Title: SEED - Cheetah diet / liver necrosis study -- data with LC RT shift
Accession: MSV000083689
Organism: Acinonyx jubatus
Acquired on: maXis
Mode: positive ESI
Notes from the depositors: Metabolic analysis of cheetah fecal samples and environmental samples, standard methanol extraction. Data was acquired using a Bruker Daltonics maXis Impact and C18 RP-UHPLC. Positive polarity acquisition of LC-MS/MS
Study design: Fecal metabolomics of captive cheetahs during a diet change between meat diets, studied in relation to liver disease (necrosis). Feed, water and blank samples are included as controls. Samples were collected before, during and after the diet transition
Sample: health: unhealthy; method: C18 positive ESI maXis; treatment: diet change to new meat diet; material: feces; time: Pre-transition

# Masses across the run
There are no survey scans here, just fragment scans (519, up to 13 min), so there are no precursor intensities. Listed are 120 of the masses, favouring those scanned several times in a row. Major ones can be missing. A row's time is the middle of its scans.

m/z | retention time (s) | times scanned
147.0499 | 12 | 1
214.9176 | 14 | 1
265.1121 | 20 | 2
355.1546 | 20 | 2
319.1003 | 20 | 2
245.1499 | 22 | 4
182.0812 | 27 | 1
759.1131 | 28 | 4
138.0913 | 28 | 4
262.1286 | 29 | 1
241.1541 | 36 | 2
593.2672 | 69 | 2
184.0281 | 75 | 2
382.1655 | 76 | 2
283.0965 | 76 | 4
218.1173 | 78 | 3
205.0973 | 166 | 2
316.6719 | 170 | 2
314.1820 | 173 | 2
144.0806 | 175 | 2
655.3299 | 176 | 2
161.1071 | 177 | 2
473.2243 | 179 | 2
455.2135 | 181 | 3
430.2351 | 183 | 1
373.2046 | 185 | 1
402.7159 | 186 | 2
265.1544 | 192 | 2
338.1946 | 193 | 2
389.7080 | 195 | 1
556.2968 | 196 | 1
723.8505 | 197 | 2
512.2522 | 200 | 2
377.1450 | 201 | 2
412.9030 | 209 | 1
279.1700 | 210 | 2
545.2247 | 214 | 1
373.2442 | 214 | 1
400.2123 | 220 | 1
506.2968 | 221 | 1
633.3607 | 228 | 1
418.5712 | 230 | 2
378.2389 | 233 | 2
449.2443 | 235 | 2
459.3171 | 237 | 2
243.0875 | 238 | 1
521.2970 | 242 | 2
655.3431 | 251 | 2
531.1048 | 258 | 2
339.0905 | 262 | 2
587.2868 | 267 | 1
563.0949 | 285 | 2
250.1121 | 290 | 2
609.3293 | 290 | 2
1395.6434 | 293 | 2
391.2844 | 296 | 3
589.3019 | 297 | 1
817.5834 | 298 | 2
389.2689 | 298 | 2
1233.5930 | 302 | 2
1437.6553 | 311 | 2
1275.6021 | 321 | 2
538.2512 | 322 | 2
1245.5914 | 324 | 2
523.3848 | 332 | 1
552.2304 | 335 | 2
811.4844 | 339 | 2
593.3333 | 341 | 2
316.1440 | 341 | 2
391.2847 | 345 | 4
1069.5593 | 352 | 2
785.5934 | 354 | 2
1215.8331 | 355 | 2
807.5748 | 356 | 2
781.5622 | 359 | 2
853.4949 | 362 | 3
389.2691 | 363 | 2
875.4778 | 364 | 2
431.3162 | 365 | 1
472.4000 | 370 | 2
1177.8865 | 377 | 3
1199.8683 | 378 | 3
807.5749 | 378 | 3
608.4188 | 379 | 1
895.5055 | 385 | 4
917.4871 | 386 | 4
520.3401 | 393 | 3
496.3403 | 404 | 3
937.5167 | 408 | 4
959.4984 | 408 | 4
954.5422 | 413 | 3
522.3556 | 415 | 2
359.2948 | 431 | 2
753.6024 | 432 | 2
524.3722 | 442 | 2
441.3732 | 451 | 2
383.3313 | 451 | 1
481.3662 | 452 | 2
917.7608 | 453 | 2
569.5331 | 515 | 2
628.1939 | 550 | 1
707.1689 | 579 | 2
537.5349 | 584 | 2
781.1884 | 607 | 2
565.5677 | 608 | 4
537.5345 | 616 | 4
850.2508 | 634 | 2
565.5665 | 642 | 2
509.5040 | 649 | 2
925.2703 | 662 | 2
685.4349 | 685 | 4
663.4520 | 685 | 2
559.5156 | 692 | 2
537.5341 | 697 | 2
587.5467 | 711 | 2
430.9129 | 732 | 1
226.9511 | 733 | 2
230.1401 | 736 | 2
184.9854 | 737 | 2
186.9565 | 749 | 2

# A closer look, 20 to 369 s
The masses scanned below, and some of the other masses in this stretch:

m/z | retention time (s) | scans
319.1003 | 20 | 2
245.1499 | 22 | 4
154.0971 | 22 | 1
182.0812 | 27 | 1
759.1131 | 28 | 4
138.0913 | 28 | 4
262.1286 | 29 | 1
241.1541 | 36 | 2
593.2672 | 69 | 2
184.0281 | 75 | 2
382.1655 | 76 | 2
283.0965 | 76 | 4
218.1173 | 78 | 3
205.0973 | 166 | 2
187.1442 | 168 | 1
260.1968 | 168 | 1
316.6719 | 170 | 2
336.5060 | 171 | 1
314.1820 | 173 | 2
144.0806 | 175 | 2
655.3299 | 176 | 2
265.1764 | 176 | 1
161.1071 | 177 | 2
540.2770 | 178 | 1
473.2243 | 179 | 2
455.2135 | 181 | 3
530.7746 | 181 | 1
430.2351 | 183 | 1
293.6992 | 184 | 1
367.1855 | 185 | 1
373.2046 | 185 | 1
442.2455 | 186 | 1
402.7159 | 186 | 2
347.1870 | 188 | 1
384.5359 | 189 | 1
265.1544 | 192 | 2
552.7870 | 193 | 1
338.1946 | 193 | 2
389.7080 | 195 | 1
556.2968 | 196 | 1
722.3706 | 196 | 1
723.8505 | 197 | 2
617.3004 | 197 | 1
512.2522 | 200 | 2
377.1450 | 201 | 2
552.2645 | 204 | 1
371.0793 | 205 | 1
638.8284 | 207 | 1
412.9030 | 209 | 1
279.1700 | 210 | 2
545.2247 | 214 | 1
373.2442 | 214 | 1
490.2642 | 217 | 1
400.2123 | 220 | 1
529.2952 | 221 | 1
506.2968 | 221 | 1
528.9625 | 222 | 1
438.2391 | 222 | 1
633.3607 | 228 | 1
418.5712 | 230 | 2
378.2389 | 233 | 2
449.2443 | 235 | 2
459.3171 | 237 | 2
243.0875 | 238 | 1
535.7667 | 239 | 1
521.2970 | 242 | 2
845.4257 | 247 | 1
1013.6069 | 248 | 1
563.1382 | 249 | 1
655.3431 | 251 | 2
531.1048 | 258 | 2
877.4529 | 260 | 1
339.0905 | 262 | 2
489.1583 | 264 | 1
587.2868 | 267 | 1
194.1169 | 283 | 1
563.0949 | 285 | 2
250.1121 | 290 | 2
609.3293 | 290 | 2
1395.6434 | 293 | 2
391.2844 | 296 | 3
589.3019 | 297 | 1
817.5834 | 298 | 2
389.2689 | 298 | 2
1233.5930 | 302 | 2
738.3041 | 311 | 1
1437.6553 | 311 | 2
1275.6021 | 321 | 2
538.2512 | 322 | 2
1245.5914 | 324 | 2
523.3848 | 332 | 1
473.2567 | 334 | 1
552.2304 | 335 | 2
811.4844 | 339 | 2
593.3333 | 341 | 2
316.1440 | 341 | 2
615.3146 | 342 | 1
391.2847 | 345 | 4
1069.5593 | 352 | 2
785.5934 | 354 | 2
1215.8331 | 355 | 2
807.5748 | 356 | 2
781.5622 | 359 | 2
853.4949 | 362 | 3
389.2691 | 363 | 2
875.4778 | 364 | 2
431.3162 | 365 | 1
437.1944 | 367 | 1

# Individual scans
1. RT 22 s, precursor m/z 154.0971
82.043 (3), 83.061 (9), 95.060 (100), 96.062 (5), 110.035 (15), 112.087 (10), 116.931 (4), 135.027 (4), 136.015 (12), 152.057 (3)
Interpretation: Tentatively N-Acetylhistamine, CC(=O)NCCc1c[nH]cn1 or a related isomer (C7H11N3O, [M+H]+).
Fragment ions:
- 112.087: C5H10N3+ (loss of C2H2O)
- 110.035: C4H4N3O+ (loss of C3H8)
- 95.060: C5H7N2+ (loss of C2H5NO)
- 83.061: C4H7N2+ (loss of C3H5NO)
Candidates for C7H11N3O [M+H]+, with the chance of each:
- N-Acetylhistamine, CC(=O)NCCc1c[nH]cn1: 47%
- other: 53%

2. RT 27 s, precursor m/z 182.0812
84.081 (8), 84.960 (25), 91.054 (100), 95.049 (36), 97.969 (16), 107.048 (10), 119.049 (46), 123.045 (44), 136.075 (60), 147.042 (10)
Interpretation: Likely Tyrosine, NC(Cc1ccc(O)cc1)C(=O)O (C9H11NO3, [M+H]+). Class: Carboxylic acids and derivatives.
Fragment ions:
- 136.075: C8H10NO+ tyrosine immonium
- 119.049: C8H7O+ (loss of CH5NO2)
- 107.048: C7H7O+ hydroxybenzyl
- 95.049: C6H7O+ (loss of C3H5NO2)
- 91.054: C7H7+ benzyl/tropylium
- 84.081: C5H10N+ (loss of C4H2O3)
Candidates for C9H11NO3 [M+H]+, with the chance of each:
- Tyrosine, NC(Cc1ccc(O)cc1)C(=O)O: 89%
- other: 11%

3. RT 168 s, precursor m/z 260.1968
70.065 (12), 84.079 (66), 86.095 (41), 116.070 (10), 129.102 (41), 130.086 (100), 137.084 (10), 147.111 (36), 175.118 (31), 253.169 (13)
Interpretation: C12H26N3O3+; most likely C12H25N3O3 as [M+H]+. No structure assigned.

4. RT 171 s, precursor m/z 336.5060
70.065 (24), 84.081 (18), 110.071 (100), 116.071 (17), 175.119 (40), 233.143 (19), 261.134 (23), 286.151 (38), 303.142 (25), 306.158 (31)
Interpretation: Fragments with one fitting formula: 116.071 C5H10NO2+, 110.071 C5H8N3+, 84.081 C5H10N+, 70.065 C4H8N+. Commonly read as 110.071 (histidine immonium), 84.081 (lysine or pipecolate immonium), 70.065 (proline immonium), though other structures fit.

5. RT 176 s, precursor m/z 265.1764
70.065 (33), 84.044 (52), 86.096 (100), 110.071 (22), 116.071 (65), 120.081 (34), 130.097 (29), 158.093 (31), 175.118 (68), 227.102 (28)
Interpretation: Fragments with one fitting formula: 130.097 C5H12N3O+, 116.071 C5H10NO2+, 110.071 C5H8N3+, 86.096 C5H12N+, 70.065 C4H8N+. Commonly read as 110.071 (histidine immonium), 86.096 (leucine or isoleucine immonium), 70.065 (proline immonium), though other structures fit.

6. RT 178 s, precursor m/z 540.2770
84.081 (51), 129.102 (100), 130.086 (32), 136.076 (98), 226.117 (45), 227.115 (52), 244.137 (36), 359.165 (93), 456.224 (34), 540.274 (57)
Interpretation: Fragments with one fitting formula: 136.076 C8H10NO+, 130.086 C6H12NO2+, 84.081 C5H10N+. Commonly read as 136.076 (tyrosine immonium), 84.081 (lysine or pipecolate immonium), though other structures fit.

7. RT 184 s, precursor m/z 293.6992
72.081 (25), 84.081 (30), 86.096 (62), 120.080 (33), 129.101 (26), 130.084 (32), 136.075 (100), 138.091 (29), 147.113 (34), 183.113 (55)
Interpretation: Fragments with one fitting formula: 86.096 C5H12N+, 84.081 C5H10N+, 72.081 C4H10N+. Commonly read as 86.096 (leucine or isoleucine immonium), 84.081 (lysine or pipecolate immonium), though other structures fit.

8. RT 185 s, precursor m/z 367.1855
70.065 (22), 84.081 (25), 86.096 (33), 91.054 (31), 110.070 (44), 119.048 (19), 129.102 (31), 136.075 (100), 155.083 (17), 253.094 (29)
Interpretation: Fragments with one fitting formula: 136.075 C8H10NO+, 91.054 C7H7+, 86.096 C5H12N+, 84.081 C5H10N+, 70.065 C4H8N+. Commonly read as 136.075 (tyrosine immonium), 91.054 (benzyl or tropylium), 86.096 (leucine or isoleucine immonium), though other structures fit.

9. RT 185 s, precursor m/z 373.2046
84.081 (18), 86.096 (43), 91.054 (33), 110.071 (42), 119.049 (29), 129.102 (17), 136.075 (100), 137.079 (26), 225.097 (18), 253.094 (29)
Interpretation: Fragments with one fitting formula: 136.075 C8H10NO+, 110.071 C5H8N3+, 91.054 C7H7+, 86.096 C5H12N+, 84.081 C5H10N+. Commonly read as 136.075 (tyrosine immonium), 110.071 (histidine immonium), 91.054 (benzyl or tropylium), though other structures fit.

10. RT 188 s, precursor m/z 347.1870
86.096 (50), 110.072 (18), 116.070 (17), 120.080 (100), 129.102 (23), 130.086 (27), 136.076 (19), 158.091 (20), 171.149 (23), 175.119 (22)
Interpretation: Fragments with one fitting formula: 136.076 C8H10NO+, 130.086 C6H12NO2+, 129.102 C6H13N2O+, 120.080 C8H10N+, 116.070 C5H10NO2+, 86.096 C5H12N+. Commonly read as 136.076 (tyrosine immonium), 120.080 (phenylalanine immonium), 86.096 (leucine or isoleucine immonium), though other structures fit.

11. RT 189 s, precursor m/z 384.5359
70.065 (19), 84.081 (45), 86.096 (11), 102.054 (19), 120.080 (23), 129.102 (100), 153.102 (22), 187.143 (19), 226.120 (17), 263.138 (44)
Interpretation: Fragments with one fitting formula: 153.102 C8H13N2O+, 120.080 C8H10N+, 86.096 C5H12N+, 84.081 C5H10N+, 70.065 C4H8N+. Commonly read as 120.080 (phenylalanine immonium), 84.081 (lysine or pipecolate immonium), 70.065 (proline immonium), though other structures fit.

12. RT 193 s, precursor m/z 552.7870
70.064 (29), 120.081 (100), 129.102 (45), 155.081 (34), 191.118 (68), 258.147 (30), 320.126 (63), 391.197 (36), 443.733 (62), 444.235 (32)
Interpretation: Fragments with one fitting formula: 155.081 C7H11N2O2+, 129.102 C6H13N2O+, 120.081 C8H10N+. Commonly read as 120.081 (phenylalanine immonium), though other structures fit.

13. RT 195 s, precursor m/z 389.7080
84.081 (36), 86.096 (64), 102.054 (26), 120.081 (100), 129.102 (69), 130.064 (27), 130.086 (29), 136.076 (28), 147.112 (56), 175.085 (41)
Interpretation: Fragments with one fitting formula: 129.102 C6H13N2O+, 120.081 C8H10N+, 86.096 C5H12N+, 84.081 C5H10N+. Commonly read as 120.081 (phenylalanine immonium), 86.096 (leucine or isoleucine immonium), 84.081 (lysine or pipecolate immonium), though other structures fit.

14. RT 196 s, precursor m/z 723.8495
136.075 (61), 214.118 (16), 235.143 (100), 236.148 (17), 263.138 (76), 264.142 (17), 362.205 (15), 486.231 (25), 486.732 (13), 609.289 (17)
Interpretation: Fragments with one fitting formula: 136.075 C8H10NO+. Commonly read as 136.075 (tyrosine immonium), though other structures fit.

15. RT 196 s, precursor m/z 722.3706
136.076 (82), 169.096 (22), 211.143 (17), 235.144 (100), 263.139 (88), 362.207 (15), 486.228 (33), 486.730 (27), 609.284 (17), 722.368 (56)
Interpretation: Ion formula probably C33H52N7O11+. This scan alone may not settle the call.
Fragment ions:
- 722.368: C33H52N7O11+ precursor
- 263.139: C14H19N2O3+
- 235.144: C13H19N2O2+
- 169.096: C8H13N2O2+
- 136.076: C8H10NO+

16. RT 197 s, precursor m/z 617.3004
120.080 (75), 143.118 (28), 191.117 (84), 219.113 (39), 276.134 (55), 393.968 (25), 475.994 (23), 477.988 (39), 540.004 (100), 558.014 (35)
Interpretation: Fragments with one fitting formula: 143.118 C7H15N2O+, 120.080 C8H10N+. Commonly read as 120.080 (phenylalanine immonium), though other structures fit.

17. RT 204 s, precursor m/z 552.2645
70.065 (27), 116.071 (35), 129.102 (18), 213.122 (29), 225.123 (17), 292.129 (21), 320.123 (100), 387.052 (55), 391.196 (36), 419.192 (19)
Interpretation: Fragments with one fitting formula: 129.102 C6H13N2O+, 116.071 C5H10NO2+, 70.065 C4H8N+. Commonly read as 70.065 (proline immonium), though other structures fit.

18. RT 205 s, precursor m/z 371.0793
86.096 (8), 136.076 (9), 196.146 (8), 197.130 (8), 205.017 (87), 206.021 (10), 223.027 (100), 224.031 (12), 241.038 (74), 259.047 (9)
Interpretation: Ion formula probably C19H16ClN2O4+. This scan alone may not settle the call.
Fragment ions:
- 241.038: C10H10ClN2O3+ (loss of C9H6O)
- 223.027: C10H8ClN2O2+ (loss of C9H8O2)
- 205.017: C10H6ClN2O+ (loss of C9H10O3)
- 136.076: C8H10NO+

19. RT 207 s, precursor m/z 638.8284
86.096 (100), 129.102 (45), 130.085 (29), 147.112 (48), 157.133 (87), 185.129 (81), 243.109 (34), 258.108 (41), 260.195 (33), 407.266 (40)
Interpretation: Fragments with one fitting formula: 157.133 C8H17N2O+, 147.112 C6H15N2O2+, 129.102 C6H13N2O+, 86.096 C5H12N+. Commonly read as 86.096 (leucine or isoleucine immonium), though other structures fit.

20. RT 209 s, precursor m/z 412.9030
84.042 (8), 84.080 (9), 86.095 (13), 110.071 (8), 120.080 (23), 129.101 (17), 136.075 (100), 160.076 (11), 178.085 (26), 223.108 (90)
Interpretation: Fragments with one fitting formula: 84.080 C5H10N+.

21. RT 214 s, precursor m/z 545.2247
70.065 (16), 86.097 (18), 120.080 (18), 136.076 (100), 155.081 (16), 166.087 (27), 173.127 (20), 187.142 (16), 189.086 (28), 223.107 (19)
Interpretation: Ion formula probably C26H33N4O9+. This scan alone may not settle the call.
Fragment ions:
- 223.107: C11H15N2O3+
- 189.086: C7H13N2O4+
- 173.127: C8H17N2O2+
- 166.087: C9H12NO2+
- 155.081: C7H11N2O2+
- 136.076: C8H10NO+
- 120.080: C8H10N+
- 86.097: C5H12N+
- 70.065: C4H8N+

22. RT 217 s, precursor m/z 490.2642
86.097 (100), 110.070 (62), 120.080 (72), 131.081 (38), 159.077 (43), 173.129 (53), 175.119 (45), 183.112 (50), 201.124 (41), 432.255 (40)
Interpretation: Fragments with one fitting formula: 159.077 C6H11N2O3+, 131.081 C5H11N2O2+, 120.080 C8H10N+, 86.097 C5H12N+. Commonly read as 120.080 (phenylalanine immonium), 86.097 (leucine or isoleucine immonium), though other structures fit.

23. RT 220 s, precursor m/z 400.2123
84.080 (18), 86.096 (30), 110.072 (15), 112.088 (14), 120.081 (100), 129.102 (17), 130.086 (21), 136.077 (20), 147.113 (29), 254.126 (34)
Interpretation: Ion formula probably C23H30NO5+.
Fragment ions:
- 130.086: C6H12NO2+
- 120.081: C8H10N+
- 86.096: C5H12N+

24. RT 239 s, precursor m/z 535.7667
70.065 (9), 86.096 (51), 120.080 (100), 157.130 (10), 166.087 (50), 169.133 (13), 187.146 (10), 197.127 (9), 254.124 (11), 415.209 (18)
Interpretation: Fragments with one fitting formula: 166.087 C9H12NO2+, 120.080 C8H10N+, 86.096 C5H12N+, 70.065 C4H8N+. Commonly read as 120.080 (phenylalanine immonium), 86.096 (leucine or isoleucine immonium), though other structures fit.

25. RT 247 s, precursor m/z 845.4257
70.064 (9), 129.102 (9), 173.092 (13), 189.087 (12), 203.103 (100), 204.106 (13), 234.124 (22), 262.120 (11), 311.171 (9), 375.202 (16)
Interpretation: Fragments with one fitting formula: 173.092 C7H13N2O3+, 129.102 C6H13N2O+.

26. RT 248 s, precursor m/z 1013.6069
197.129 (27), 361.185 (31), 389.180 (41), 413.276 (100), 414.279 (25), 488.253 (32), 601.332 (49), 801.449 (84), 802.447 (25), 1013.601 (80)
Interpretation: Not annotated.

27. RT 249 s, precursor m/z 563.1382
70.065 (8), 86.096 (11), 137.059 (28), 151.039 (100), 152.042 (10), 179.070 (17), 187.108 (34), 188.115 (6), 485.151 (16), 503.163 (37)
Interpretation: Fragments with one fitting formula: 86.096 C5H12N+, 70.065 C4H8N+.

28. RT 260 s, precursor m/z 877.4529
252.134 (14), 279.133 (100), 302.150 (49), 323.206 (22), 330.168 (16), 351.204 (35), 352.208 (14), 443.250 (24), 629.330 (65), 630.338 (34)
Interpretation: Unassigned.

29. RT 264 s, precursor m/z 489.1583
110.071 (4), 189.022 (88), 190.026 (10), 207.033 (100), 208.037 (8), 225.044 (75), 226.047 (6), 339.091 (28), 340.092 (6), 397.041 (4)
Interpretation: Reads as siloxane background ion.

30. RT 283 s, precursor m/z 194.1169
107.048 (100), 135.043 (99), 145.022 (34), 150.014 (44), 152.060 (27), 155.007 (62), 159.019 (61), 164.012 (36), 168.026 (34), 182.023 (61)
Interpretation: The ion is C11H16NO2+. This scan alone may not settle the call. Some main peaks are unassigned, so the spectrum may be mixed.

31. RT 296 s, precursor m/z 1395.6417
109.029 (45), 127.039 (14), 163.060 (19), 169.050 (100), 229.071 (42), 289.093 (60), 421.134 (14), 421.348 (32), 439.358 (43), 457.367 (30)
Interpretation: Fragments with one fitting formula: 127.039 C6H7O3+, 109.029 C6H5O2+.

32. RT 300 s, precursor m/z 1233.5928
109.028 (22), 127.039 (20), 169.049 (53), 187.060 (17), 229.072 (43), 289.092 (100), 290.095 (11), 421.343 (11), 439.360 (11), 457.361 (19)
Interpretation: Fragments with one fitting formula: 127.039 C6H7O3+, 109.028 C6H5O2+.

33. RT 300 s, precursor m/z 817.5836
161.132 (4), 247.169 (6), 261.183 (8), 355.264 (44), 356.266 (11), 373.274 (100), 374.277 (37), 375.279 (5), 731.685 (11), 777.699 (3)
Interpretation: The ion is C48H81O10+. This scan alone may not settle the call.
Fragment ions:
- 373.274: C24H37O3+
- 355.264: C24H35O2+
- 247.169: C16H23O2+
- 161.132: C12H17+

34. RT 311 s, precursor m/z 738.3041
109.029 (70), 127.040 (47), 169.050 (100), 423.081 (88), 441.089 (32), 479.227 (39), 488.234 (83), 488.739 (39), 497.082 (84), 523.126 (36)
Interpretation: Fragments with one fitting formula: 109.029 C6H5O2+.

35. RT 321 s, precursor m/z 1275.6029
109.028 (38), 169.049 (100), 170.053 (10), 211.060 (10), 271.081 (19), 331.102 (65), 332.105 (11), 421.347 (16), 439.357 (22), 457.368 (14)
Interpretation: Likely Soyasaponin Af, CC(=O)OCC1OC(OC2C(O)COC(OC3C(O)C(C)(C)CC4C5=CCC6C7(C)CCC(OC8OC(C(=O)O)C(O)C(O)C8OC8OC(CO)C(O)C(O)C8O)C(C)(CO)C7CCC6(C)C5(C)CCC43C)C2O)C(OC(C)=O)C(OC(C)=O)C1OC(C)=O or a close isomer (C61H94O28, [M+H]+). Class: Organooxygen compounds.
Fragment ions:
- 457.368: C30H49O3+
- 439.357: C30H47O2+
- 421.347: C30H45O+
- 331.102: C14H19O9+
- 271.081: C12H15O7+
- 211.060: C10H11O5+
- 169.049: C8H9O4+
- 109.028: C6H5O2+

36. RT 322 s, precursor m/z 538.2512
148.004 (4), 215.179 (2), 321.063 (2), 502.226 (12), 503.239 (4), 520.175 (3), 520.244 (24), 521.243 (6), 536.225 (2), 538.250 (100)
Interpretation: Ion formula probably C30H34F2N3O4+. This scan alone may not settle the call.

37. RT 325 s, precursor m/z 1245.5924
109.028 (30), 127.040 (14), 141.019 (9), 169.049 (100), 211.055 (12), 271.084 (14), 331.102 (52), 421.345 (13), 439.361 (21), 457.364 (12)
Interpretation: Tentatively Soyasaponin Ah, CC(=O)OCC1OC(OC2C(O)COC(OC3C(O)C(C)(C)CC4C5=CCC6C7(C)CCC(OC8OC(C(=O)O)C(O)C(O)C8OC8OCC(O)C(O)C8O)C(C)(CO)C7CCC6(C)C5(C)CCC43C)C2O)C(OC(C)=O)C(OC(C)=O)C1OC(C)=O or a related isomer (C60H92O27, [M+H]+). Class: Prenol lipids.
Fragment ions:
- 421.345: C30H45O+
- 331.102: C14H19O9+
- 169.049: C8H9O4+
- 141.019: C6H5O4+
- 127.040: C6H7O3+
- 109.028: C6H5O2+

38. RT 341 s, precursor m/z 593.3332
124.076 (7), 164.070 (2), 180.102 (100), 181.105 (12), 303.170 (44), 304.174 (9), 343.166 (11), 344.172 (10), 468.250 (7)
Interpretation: Tentatively Urobilinogen, CCC1=C(C)C(Cc2[nH]c(Cc3[nH]c(CC4NC(=O)C(C)=C4CC)c(C)c3CCC(=O)O)c(CCC(=O)O)c2C)NC1=O (C33H44N4O6, [M+H]+).
Fragment ions:
- 468.250: C26H34N3O5+ (loss of C7H11NO)
- 343.166: C19H23N2O4+
- 303.170: C17H23N2O3+
- 180.102: C10H14NO2+
- 124.076: C7H10NO+
Candidates for C33H44N4O6 [M+H]+, with the chance of each:
- Urobilinogen, CCC1=C(C)C(Cc2[nH]c(Cc3[nH]c(CC4NC(=O)C(C)=C4CC)c(C)c3CCC(=O)O)c(CCC(=O)O)c2C)NC1=O: 65%
- CCC1=C(C)C(Cc2[nH]c(Cc3[nH]c(CC4NC(=O)C(CC)=C4C)c(C)c3CCC(=O)O)c(CCC(=O)O)c2C)NC1=O: 6%
- other: 29%

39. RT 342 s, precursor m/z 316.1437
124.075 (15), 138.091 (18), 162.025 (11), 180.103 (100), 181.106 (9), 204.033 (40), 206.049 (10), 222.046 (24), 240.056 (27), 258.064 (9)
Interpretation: Reads as calcium adduct ion (CaC13H26NO5+).

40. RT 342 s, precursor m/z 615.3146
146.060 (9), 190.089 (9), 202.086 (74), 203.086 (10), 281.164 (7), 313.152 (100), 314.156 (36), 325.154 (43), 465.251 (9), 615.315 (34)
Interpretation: Elutes with scan 38, and the two masses fit one molecule, C33H44N4O6, as [M+H]+ there and [M+Na]+ here. Likely Urobilinogen, CCC1=C(C)C(Cc2[nH]c(Cc3[nH]c(CC4NC(=O)C(C)=C4CC)c(C)c3CCC(=O)O)c(CCC(=O)O)c2C)NC1=O (C33H44N4O6, [M+Na]+). Class: Tetrapyrroles and derivatives.
Fragment ions:
- 615.315: C33H44N4NaO6+ precursor
- 465.251: C29H34N2NaO2+ (loss of C4H10N2O4)
- 325.154: C19H21N2O3+
- 313.152: C16H22N2NaO3+
- 281.164: C18H21N2O+
- 202.086: C12H12NO2+
- 146.060: C9H8NO+
Candidates for C33H44N4O6 [M+Na]+, with the chance of each:
- Urobilinogen, CCC1=C(C)C(Cc2[nH]c(Cc3[nH]c(CC4NC(=O)C(C)=C4CC)c(C)c3CCC(=O)O)c(CCC(=O)O)c2C)NC1=O: 72%
- CCC1=C(C)C(Cc2[nH]c(Cc3[nH]c(CC4NC(=O)C(CC)=C4C)c(C)c3CCC(=O)O)c(CCC(=O)O)c2C)NC1=O: 8%
- other: 20%

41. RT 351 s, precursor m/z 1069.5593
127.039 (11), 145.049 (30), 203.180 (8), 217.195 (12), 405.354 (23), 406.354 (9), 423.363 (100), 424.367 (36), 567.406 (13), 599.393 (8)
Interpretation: Likely Soyasaponin bg, CC1=C(O)C(=O)CC(OC2CC(C)(C)CC3C4=CCC5C6(C)CCC(OC7OC(C(=O)O)C(O)C(O)C7OC7OC(CO)C(O)C(O)C7OC7OC(C)C(O)C(O)C7O)C(C)(CO)C6CCC5(C)C4(C)CCC23C)O1 or a close isomer (C54H84O21, [M+H]+).
Fragment ions:
- 599.393: C36H55O7+
- 423.363: C30H47O+
- 217.195: C16H25+
- 203.180: C15H23+
- 145.049: C6H9O4+
- 127.039: C6H7O3+

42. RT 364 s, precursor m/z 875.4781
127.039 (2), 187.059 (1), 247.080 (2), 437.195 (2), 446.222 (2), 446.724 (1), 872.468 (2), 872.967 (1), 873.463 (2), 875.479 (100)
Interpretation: C45H72NaO15+; most likely C45H72O15 as [M+Na]+. No structure assigned. This ion alone may not settle the call.
Fragment ions:
- 875.479: C45H72NaO15+ precursor
- 437.195: C26H29O6+
- 247.080: C10H15O7+
- 187.059: C8H11O5+
- 127.039: C6H7O3+

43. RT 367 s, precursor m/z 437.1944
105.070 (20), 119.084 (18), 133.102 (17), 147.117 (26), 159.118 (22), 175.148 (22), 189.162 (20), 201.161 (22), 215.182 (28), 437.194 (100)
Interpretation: Ion formula probably C24H30NaO6+. This scan alone may not settle the call.

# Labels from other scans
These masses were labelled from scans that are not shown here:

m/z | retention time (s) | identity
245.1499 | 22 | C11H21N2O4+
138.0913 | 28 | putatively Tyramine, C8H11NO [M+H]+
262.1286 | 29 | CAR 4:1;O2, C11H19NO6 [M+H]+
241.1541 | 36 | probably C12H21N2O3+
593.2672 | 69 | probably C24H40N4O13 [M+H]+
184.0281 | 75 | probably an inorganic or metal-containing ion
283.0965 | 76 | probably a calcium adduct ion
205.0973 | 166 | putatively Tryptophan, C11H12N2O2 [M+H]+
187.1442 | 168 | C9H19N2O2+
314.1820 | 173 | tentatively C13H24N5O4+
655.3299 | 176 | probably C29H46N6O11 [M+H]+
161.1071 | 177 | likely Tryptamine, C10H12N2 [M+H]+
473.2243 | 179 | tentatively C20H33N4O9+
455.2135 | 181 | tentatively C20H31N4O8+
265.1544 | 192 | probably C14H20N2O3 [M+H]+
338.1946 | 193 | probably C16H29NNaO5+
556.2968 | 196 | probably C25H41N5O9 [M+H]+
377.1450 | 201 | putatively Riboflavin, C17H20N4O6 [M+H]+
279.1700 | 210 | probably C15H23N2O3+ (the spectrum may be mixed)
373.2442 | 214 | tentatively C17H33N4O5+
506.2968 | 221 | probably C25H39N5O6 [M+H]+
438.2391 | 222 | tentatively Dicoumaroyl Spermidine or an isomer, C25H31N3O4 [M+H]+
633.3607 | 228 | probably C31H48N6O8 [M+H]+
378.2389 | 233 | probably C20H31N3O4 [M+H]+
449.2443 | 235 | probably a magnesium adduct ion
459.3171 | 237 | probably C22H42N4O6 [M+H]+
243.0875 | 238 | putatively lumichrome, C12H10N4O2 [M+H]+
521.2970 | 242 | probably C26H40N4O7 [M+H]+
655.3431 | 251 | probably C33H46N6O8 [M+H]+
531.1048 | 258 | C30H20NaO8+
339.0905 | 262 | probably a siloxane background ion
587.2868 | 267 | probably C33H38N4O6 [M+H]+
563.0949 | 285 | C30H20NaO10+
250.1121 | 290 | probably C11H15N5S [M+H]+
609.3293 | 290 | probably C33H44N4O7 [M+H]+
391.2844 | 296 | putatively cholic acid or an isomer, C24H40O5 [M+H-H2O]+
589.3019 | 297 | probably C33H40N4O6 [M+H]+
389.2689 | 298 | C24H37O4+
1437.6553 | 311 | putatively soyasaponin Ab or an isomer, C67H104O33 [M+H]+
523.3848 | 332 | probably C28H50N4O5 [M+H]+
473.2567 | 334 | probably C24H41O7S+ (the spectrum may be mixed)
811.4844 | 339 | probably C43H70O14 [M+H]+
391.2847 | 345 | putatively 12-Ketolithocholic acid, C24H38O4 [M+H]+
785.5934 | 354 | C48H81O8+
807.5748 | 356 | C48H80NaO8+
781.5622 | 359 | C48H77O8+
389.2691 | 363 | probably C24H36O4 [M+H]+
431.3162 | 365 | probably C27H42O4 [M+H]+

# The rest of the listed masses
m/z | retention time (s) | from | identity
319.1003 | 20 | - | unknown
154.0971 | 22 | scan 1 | tentatively N-Acetylhistamine or an isomer, C7H11N3O [M+H]+
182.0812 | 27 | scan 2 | likely Tyrosine, C9H11NO3 [M+H]+
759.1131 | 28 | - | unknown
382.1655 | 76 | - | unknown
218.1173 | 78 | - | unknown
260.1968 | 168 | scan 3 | probably C12H25N3O3 [M+H]+
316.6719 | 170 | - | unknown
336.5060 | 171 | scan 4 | unknown
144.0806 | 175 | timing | probably [M+H-NH3]+ of the molecule that gives 161.1071 (likely Tryptamine)
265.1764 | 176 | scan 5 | unknown
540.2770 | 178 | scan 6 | unknown
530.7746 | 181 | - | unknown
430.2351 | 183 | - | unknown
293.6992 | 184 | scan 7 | unknown
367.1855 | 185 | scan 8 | unknown
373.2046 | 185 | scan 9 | unknown
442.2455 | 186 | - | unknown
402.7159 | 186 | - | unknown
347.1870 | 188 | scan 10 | unknown
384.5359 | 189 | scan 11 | unknown
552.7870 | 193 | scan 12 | unknown
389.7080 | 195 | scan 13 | unknown
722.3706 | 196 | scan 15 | tentatively C33H52N7O11+
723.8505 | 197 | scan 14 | unknown
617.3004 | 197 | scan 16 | unknown
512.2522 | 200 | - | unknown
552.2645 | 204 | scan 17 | unknown
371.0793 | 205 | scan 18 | tentatively C19H16ClN2O4+
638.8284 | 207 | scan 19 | unknown
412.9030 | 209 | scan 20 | unknown
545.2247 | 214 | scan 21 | tentatively C26H33N4O9+
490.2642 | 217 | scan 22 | unknown
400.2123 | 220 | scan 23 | tentatively C23H30NO5+
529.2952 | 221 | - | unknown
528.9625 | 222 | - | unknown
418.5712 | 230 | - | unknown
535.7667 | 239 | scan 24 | unknown
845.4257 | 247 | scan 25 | unknown
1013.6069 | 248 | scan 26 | unknown
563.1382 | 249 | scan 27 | unknown
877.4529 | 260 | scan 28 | unknown
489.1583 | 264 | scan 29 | probably a siloxane background ion
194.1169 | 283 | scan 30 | probably C11H16NO2+ (the spectrum may be mixed)
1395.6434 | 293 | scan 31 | unknown
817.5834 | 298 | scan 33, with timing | probably [2M+H]+ of the molecule that gives 391.2844 (putatively cholic acid or an isomer)
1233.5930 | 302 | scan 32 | unknown
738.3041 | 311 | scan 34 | unknown
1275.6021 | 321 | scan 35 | likely Soyasaponin Af or an isomer, C61H94O28 [M+H]+
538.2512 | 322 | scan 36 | tentatively C30H34F2N3O4+
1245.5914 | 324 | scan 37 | tentatively Soyasaponin Ah or an isomer, C60H92O27 [M+H]+
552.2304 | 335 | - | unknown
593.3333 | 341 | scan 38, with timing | probably [M+H]+ of the molecule that gives 615.3146 (likely Urobilinogen)
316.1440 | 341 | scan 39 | probably a calcium adduct ion
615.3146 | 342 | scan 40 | likely Urobilinogen, C33H44N4O6 [M+Na]+
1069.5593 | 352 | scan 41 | likely Soyasaponin bg or an isomer, C54H84O21 [M+H]+
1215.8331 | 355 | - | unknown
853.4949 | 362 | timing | probably [M+H]+ of the molecule that gives 875.4778 (C45H72O15)
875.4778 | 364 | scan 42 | probably C45H72O15 [M+Na]+
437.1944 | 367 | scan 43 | tentatively C24H30NaO6+

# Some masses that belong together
- At 177 s, 2 masses probably come from one molecule, likely Tryptamine (C10H12N2): 161.1071 [M+H]+ and 144.0806 [M+H-NH3]+.
- At 296 s, 2 masses probably come from one molecule, putatively cholic acid or an isomer (C24H40O5): 391.2844 [M+H-H2O]+ and 817.5834 [2M+H]+.
- At 342 s, 2 masses probably come from one molecule, likely Urobilinogen (C33H44N4O6): 615.3146 [M+Na]+ and 593.3333 [M+H]+.
- At 364 s, 2 masses probably come from one molecule, C45H72O15: 875.4778 [M+Na]+ and 853.4949 [M+H]+.